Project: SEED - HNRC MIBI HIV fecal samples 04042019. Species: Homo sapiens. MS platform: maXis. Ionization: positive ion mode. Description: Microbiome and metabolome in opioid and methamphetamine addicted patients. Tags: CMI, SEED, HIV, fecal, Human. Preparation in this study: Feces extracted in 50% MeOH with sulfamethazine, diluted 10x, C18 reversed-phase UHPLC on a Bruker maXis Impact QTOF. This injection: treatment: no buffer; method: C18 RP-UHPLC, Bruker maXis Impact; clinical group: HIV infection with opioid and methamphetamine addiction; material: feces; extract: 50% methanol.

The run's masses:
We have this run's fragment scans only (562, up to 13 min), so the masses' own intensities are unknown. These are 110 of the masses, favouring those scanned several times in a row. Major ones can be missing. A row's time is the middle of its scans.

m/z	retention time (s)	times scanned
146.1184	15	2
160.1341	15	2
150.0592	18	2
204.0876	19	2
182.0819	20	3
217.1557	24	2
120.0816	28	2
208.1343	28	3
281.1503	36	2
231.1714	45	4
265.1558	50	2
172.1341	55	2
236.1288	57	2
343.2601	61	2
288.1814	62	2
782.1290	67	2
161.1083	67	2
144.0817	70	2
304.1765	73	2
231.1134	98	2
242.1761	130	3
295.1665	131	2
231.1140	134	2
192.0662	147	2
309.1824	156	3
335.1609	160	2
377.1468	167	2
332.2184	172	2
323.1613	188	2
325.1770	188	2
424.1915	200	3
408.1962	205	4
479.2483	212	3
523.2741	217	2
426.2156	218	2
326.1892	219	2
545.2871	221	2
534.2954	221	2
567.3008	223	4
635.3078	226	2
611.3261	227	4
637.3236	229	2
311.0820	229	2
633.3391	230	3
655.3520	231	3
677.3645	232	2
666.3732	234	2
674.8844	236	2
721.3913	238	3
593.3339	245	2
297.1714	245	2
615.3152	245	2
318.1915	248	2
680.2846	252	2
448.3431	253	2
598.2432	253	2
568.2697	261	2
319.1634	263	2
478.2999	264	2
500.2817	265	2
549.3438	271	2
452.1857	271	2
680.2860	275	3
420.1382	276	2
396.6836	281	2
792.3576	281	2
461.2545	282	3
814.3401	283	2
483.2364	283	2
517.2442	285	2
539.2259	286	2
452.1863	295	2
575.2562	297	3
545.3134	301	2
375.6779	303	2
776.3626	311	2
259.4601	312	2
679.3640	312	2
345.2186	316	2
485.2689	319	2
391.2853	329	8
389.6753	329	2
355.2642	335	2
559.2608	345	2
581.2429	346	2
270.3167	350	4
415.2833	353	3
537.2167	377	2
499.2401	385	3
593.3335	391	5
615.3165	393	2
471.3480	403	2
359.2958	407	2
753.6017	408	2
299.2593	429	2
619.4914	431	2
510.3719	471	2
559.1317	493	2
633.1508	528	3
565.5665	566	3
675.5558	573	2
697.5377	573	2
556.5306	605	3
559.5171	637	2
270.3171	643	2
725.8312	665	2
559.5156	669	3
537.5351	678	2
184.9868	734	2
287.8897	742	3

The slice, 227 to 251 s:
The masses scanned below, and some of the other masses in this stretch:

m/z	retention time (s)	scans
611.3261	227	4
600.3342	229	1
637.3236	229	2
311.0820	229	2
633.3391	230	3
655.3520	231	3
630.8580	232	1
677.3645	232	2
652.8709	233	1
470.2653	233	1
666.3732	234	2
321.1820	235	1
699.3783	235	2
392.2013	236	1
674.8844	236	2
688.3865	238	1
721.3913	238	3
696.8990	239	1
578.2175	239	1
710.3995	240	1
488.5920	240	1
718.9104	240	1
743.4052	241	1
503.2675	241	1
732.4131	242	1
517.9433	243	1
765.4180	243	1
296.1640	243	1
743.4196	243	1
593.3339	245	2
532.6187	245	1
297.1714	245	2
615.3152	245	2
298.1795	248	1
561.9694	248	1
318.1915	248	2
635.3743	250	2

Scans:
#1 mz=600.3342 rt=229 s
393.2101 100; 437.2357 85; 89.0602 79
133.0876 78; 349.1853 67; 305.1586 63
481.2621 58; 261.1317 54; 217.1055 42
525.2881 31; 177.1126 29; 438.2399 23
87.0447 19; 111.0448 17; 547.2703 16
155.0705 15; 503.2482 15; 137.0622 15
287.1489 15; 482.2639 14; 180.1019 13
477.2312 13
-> Small ions: 133.0876 C6H13O3+, 89.0602 C4H9O2+, 87.0447 C4H7O2+. Possible markers: 133.0876 (polyethylene glycol unit), 89.0602 (polyethylene glycol unit).

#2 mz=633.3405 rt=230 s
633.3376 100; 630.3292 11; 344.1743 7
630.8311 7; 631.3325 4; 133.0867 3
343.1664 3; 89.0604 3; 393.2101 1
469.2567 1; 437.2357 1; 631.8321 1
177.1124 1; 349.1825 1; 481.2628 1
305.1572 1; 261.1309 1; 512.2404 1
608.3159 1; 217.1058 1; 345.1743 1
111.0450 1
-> Small ions: 111.0450 C6H7O2+, 89.0604 C4H9O2+. Possible markers: 89.0604 (polyethylene glycol unit).

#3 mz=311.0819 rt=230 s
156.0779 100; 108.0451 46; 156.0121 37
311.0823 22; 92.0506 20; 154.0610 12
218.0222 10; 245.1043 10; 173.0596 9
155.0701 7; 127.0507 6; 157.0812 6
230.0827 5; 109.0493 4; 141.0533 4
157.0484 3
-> Likely Sulfadimethoxine, COc1cc(NS(=O)(=O)c2ccc(N)cc2)nc(OC)n1 (C12H14N4O4S, [M+H]+). Class: Benzene and substituted derivatives.
Structure candidates for C12H14N4O4S [M+H]+, most likely first: Sulfadimethoxine, COc1cc(NS(=O)(=O)c2ccc(N)cc2)nc(OC)n1: 79%; sulphamoprine, COc1cc(OC)nc(NS(=O)(=O)c2ccc(N)cc2)n1: 9%; Sulfadoxine, COc1ncnc(NS(=O)(=O)c2ccc(N)cc2)c1OC: 5%; something else: 7%
Assigned peaks: 311.0823 C12H15N4O4S+ precursor; 245.1043 C12H13N4O2+ (loss of H2O2S); 156.0779 C6H10N3O2+ (piece *Nc1cc(OC)nc(OC)n1); 156.0121 C6H6NO2S+ (piece *S(=O)(=O)c1ccc(N)cc1); 154.0610 C6H8N3O2+ (piece *Nc1cc(OC)nc(OC)n1); 127.0507 C5H7N2O2+; 108.0451 C6H6NO+; 92.0506 C6H6N+ (piece *c1ccc(N)cc1)

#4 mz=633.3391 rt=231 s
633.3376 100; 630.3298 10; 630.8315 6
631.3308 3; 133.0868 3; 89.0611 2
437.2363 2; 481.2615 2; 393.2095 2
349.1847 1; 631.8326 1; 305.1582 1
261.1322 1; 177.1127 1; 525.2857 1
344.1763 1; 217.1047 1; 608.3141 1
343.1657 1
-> Small ions: 133.0868 C6H13O3+, 89.0611 C4H9O2+. Possible markers: 133.0868 (polyethylene glycol unit), 89.0611 (polyethylene glycol unit).

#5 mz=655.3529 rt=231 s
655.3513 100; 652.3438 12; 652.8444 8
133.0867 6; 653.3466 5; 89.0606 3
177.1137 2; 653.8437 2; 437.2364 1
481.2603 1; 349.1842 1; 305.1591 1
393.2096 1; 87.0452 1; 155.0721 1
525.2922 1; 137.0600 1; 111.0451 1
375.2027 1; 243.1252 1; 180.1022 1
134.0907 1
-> Small ions: 155.0721 C8H11O3+, 111.0451 C6H7O2+, 89.0606 C4H9O2+, 87.0452 C4H7O2+. Possible markers: 89.0606 (polyethylene glycol unit).

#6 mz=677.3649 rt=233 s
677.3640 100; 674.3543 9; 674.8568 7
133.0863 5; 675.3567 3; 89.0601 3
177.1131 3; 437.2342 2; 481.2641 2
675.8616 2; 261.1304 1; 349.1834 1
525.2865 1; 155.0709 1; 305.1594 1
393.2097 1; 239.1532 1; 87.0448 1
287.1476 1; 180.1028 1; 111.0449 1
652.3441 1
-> Small ions: 111.0449 C6H7O2+, 89.0601 C4H9O2+, 87.0448 C4H7O2+. Possible markers: 89.0601 (polyethylene glycol unit).

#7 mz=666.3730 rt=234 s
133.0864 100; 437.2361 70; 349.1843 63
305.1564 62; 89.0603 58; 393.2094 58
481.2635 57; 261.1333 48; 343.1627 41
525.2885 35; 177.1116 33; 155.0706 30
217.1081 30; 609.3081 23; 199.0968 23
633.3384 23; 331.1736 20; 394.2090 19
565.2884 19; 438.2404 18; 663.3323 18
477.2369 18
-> Small ions: 89.0603 C4H9O2+. Possible markers: 89.0603 (polyethylene glycol unit).

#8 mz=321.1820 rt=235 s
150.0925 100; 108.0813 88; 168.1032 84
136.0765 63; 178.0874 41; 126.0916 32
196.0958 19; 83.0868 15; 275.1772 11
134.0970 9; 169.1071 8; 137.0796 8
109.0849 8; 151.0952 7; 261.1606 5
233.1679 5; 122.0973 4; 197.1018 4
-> C17H25N2O4+; most likely C17H24N2O4 as [M+H]+. No structure assigned.
Assigned peaks: 275.1772 C16H23N2O2+ (loss of CH2O2); 261.1606 C15H21N2O2+ (loss of C2H4O2); 178.0874 C10H12NO2+; 168.1032 C9H14NO2+; 150.0925 C9H12NO+; 136.0765 C8H10NO+; 134.0970 C9H12N+; 126.0916 C7H12NO+; 108.0813 C7H10N+; 83.0868 C6H11+

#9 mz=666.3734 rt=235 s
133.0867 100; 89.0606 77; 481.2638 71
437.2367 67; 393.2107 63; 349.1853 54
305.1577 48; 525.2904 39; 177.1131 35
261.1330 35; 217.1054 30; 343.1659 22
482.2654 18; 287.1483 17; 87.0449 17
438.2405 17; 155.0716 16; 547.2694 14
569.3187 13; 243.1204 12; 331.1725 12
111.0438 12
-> Small ions: 155.0716 C8H11O3+, 89.0606 C4H9O2+, 87.0449 C4H7O2+. Possible markers: 89.0606 (polyethylene glycol unit).

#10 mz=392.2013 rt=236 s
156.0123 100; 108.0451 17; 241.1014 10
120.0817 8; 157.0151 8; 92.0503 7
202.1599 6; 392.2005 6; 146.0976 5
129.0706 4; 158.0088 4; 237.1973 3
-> C20H30N3O3S+; most likely C20H29N3O3S as [M+H]+. No structure assigned. Class: Benzene and substituted derivatives.
Structure candidates for C20H29N3O3S [M+H]+, most likely first: CC(C)CN(CC(O)C(N)Cc1ccccc1)S(=O)(=O)c1ccc(N)cc1: 56%; something else: 44%
Assigned peaks: 392.2005 C20H30N3O3S+ precursor; 241.1014 C11H17N2O2S+; 202.1599 C14H20N+; 156.0123 C6H6NO2S+; 146.0976 C10H12N+; 129.0706 C10H9+; 120.0817 C8H10N+; 108.0451 C6H6NO+; 92.0503 C6H6N+

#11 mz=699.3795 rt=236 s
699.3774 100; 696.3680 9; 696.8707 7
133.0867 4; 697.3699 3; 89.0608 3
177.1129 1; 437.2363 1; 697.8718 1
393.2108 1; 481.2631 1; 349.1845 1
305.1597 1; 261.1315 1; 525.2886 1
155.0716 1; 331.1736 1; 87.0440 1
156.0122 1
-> Small ions: 155.0716 C8H11O3+, 89.0608 C4H9O2+, 87.0440 C4H7O2+. Possible markers: 89.0608 (polyethylene glycol unit).

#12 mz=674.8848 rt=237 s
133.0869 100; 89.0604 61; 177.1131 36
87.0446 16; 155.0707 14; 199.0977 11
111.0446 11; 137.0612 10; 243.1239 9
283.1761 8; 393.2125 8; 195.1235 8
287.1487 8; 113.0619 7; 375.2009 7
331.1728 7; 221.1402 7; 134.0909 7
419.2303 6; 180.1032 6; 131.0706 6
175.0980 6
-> Small ions: 137.0612 C8H9O2+, 133.0869 C6H13O3+, 89.0604 C4H9O2+, 87.0446 C4H7O2+. Possible markers: 133.0869 (polyethylene glycol unit), 89.0604 (polyethylene glycol unit).

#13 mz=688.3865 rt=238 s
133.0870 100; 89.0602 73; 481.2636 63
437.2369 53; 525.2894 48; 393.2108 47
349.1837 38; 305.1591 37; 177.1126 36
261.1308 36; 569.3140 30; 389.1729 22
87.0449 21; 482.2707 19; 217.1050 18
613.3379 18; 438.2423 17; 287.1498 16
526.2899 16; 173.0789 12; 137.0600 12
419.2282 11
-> Small ions: 133.0870 C6H13O3+, 89.0602 C4H9O2+, 87.0449 C4H7O2+. Possible markers: 133.0870 (polyethylene glycol unit), 89.0602 (polyethylene glycol unit).

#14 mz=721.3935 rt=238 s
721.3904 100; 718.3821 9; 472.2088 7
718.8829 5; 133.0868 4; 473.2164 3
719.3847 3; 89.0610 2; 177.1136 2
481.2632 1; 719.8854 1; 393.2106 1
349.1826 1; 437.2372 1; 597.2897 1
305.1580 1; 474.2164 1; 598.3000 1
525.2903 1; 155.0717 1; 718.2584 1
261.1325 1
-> Small ions: 155.0717 C8H11O3+, 89.0610 C4H9O2+. Possible markers: 89.0610 (polyethylene glycol unit).

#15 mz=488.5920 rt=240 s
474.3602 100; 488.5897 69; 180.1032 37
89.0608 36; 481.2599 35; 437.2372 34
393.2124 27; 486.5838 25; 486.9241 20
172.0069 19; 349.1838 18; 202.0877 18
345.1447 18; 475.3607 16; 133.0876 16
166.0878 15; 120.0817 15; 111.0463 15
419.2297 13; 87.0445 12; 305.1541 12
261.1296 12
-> Small ions: 133.0876 C6H13O3+, 120.0817 C8H10N+, 89.0608 C4H9O2+, 87.0445 C4H7O2+. Possible markers: 133.0876 (polyethylene glycol unit), 89.0608 (polyethylene glycol unit).

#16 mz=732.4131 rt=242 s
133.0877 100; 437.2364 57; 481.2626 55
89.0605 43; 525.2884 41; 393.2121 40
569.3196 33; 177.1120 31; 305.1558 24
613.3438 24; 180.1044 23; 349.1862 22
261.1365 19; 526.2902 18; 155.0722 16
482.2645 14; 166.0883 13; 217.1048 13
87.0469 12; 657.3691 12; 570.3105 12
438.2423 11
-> Small ions: 89.0605 C4H9O2+. Possible markers: 89.0605 (polyethylene glycol unit).

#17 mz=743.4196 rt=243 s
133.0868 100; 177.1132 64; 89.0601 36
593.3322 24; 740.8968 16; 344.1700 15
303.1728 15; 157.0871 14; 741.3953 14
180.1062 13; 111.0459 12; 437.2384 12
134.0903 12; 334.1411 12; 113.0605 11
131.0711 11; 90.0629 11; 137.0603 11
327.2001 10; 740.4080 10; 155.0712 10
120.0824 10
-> Small ions: 157.0871 C8H13O3+, 133.0868 C6H13O3+, 120.0824 C8H10N+, 113.0605 C6H9O2+, 89.0601 C4H9O2+. Possible markers: 133.0868 (polyethylene glycol unit), 89.0601 (polyethylene glycol unit).

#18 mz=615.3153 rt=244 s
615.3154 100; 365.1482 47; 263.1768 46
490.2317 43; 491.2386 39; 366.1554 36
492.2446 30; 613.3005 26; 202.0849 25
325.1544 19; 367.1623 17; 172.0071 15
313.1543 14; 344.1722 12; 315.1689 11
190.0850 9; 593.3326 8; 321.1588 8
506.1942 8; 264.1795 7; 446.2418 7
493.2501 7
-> Tentatively Urobilinogen, CCC1=C(C)C(Cc2[nH]c(Cc3[nH]c(CC4NC(=O)C(C)=C4CC)c(C)c3CCC(=O)O)c(CCC(=O)O)c2C)NC1=O (C33H44N4O6, [M+Na]+). Class: Tetrapyrroles and derivatives.
Structure candidates for C33H44N4O6 [M+Na]+, most likely first: Urobilinogen, CCC1=C(C)C(Cc2[nH]c(Cc3[nH]c(CC4NC(=O)C(C)=C4CC)c(C)c3CCC(=O)O)c(CCC(=O)O)c2C)NC1=O: 59%; CCC1=C(C)C(Cc2[nH]c(Cc3[nH]c(CC4NC(=O)C(CC)=C4C)c(C)c3CCC(=O)O)c(CCC(=O)O)c2C)NC1=O: 5%; something else: 36%
Assigned peaks: 615.3154 C33H44N4NaO6+ precursor; 492.2446 C32H32N2O3+•; 491.2386 C32H31N2O3+; 490.2317 C26H33N3NaO5+; 446.2418 C25H33N3NaO3+; 202.0849 C10H13NNaO2+; 190.0850 C9H13NNaO2+

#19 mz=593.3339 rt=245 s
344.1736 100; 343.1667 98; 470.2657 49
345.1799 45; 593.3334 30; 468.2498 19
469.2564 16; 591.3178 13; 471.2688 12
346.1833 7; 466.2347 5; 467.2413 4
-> Comes out with scan 18, and the two masses fit one molecule, C33H44N4O6, as [M+Na]+ there and [M+H]+ here. The ion is then C33H45N4O6+.
Structure candidates for C33H44N4O6 [M+H]+, most likely first: CCC1=C(C)C(=O)NC1CC1=NC(=Cc2[nH]c(CC3NC(=O)C(CC)C3C)c(C)c2CCC(=O)O)C(CCC(=O)O)=C1C (in silico): 12%; CCC=C(C)C(Cc1[nH]c(C=C2N=C(CC3NC(=O)C(C)=C3CC)C(C)=C2CCC(=O)O)c(CCC(=O)O)c1C)NC=O: 4%; something else: 84%
Assigned peaks: 593.3334 C33H45N4O6+ precursor; 470.2657 C26H36N3O5+; 468.2498 C26H34N3O5+; 466.2347 C26H32N3O5+; 344.1736 C19H24N2O4+•; 343.1667 C19H23N2O4+

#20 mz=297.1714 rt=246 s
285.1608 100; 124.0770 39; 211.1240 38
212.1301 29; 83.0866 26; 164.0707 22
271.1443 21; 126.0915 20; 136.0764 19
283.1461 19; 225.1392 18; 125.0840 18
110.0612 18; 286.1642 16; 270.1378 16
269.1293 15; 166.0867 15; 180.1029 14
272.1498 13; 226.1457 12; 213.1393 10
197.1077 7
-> Small ions: 124.0770 C7H10NO+, 110.0612 C6H8NO+, 83.0866 C6H11+.

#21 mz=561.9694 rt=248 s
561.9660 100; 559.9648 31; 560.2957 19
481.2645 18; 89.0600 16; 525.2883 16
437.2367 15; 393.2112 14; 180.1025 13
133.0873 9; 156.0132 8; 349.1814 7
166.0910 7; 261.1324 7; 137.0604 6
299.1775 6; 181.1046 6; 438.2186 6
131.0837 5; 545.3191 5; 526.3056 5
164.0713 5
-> Small ions: 133.0873 C6H13O3+, 89.0600 C4H9O2+. Possible markers: 133.0873 (polyethylene glycol unit), 89.0600 (polyethylene glycol unit).

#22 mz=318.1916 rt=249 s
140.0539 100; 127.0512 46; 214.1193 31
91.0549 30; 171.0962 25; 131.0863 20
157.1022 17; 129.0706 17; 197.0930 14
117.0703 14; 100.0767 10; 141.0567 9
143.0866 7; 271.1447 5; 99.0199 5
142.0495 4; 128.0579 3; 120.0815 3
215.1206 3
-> Small ions: 157.1022 C12H13+, 143.0866 C11H11+, 117.0703 C9H9+, 100.0767 C5H10NO+, 91.0549 C7H7+. Possible markers: 91.0549 (benzyl or tropylium).

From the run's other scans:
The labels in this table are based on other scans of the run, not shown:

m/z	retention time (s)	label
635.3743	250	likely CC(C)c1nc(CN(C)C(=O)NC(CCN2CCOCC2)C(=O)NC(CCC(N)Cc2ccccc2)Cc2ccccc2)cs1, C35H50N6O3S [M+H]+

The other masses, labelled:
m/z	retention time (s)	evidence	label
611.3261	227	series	probably a PEG-type polymer or detergent, one of a series 44.026 Da apart in neutral mass
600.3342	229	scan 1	not assigned
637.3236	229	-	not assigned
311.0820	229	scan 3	likely Sulfadimethoxine, C12H14N4O4S [M+H]+, often an added standard
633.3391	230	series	probably a PEG-type polymer or detergent, one of a series 44.026 Da apart in neutral mass
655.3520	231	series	probably a PEG-type polymer or detergent, one of a series 44.026 Da apart in neutral mass
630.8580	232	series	probably a PEG-type polymer or detergent, one of a series 44.026 Da apart in neutral mass
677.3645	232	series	probably a PEG-type polymer or detergent, one of a series 44.026 Da apart in neutral mass
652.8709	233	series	probably a PEG-type polymer or detergent, one of a series 44.026 Da apart in neutral mass
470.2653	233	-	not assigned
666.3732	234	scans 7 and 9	not assigned
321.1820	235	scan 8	probably C17H24N2O4 [M+H]+
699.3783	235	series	probably a PEG-type polymer or detergent, one of a series 44.026 Da apart in neutral mass
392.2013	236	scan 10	probably C20H29N3O3S [M+H]+
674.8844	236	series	probably a PEG-type polymer or detergent, one of a series 44.026 Da apart in neutral mass
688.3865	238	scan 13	not assigned
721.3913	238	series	probably a PEG-type polymer or detergent, one of a series 44.026 Da apart in neutral mass
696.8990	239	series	probably a PEG-type polymer or detergent, one of a series 44.026 Da apart in neutral mass
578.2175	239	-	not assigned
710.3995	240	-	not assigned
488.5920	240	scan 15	not assigned
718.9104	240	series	probably a PEG-type polymer or detergent, one of a series 44.026 Da apart in neutral mass
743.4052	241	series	probably a PEG-type polymer or detergent, one of a series 44.026 Da apart in neutral mass
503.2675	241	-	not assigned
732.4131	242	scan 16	not assigned
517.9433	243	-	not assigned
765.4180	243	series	probably a PEG-type polymer or detergent, one of a series 44.026 Da apart in neutral mass
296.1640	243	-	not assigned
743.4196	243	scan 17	not assigned
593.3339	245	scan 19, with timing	probably [M+H]+ of the molecule that gives 615.3152 (tentatively Urobilinogen)
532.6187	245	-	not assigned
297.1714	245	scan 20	not assigned
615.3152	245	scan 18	tentatively Urobilinogen, C33H44N4O6 [M+Na]+
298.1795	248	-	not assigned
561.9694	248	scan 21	not assigned
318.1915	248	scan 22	not assigned

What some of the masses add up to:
- At 245 s, 2 masses probably come from one molecule, tentatively Urobilinogen (C33H44N4O6): 615.3152 [M+Na]+ and 593.3339 [M+H]+.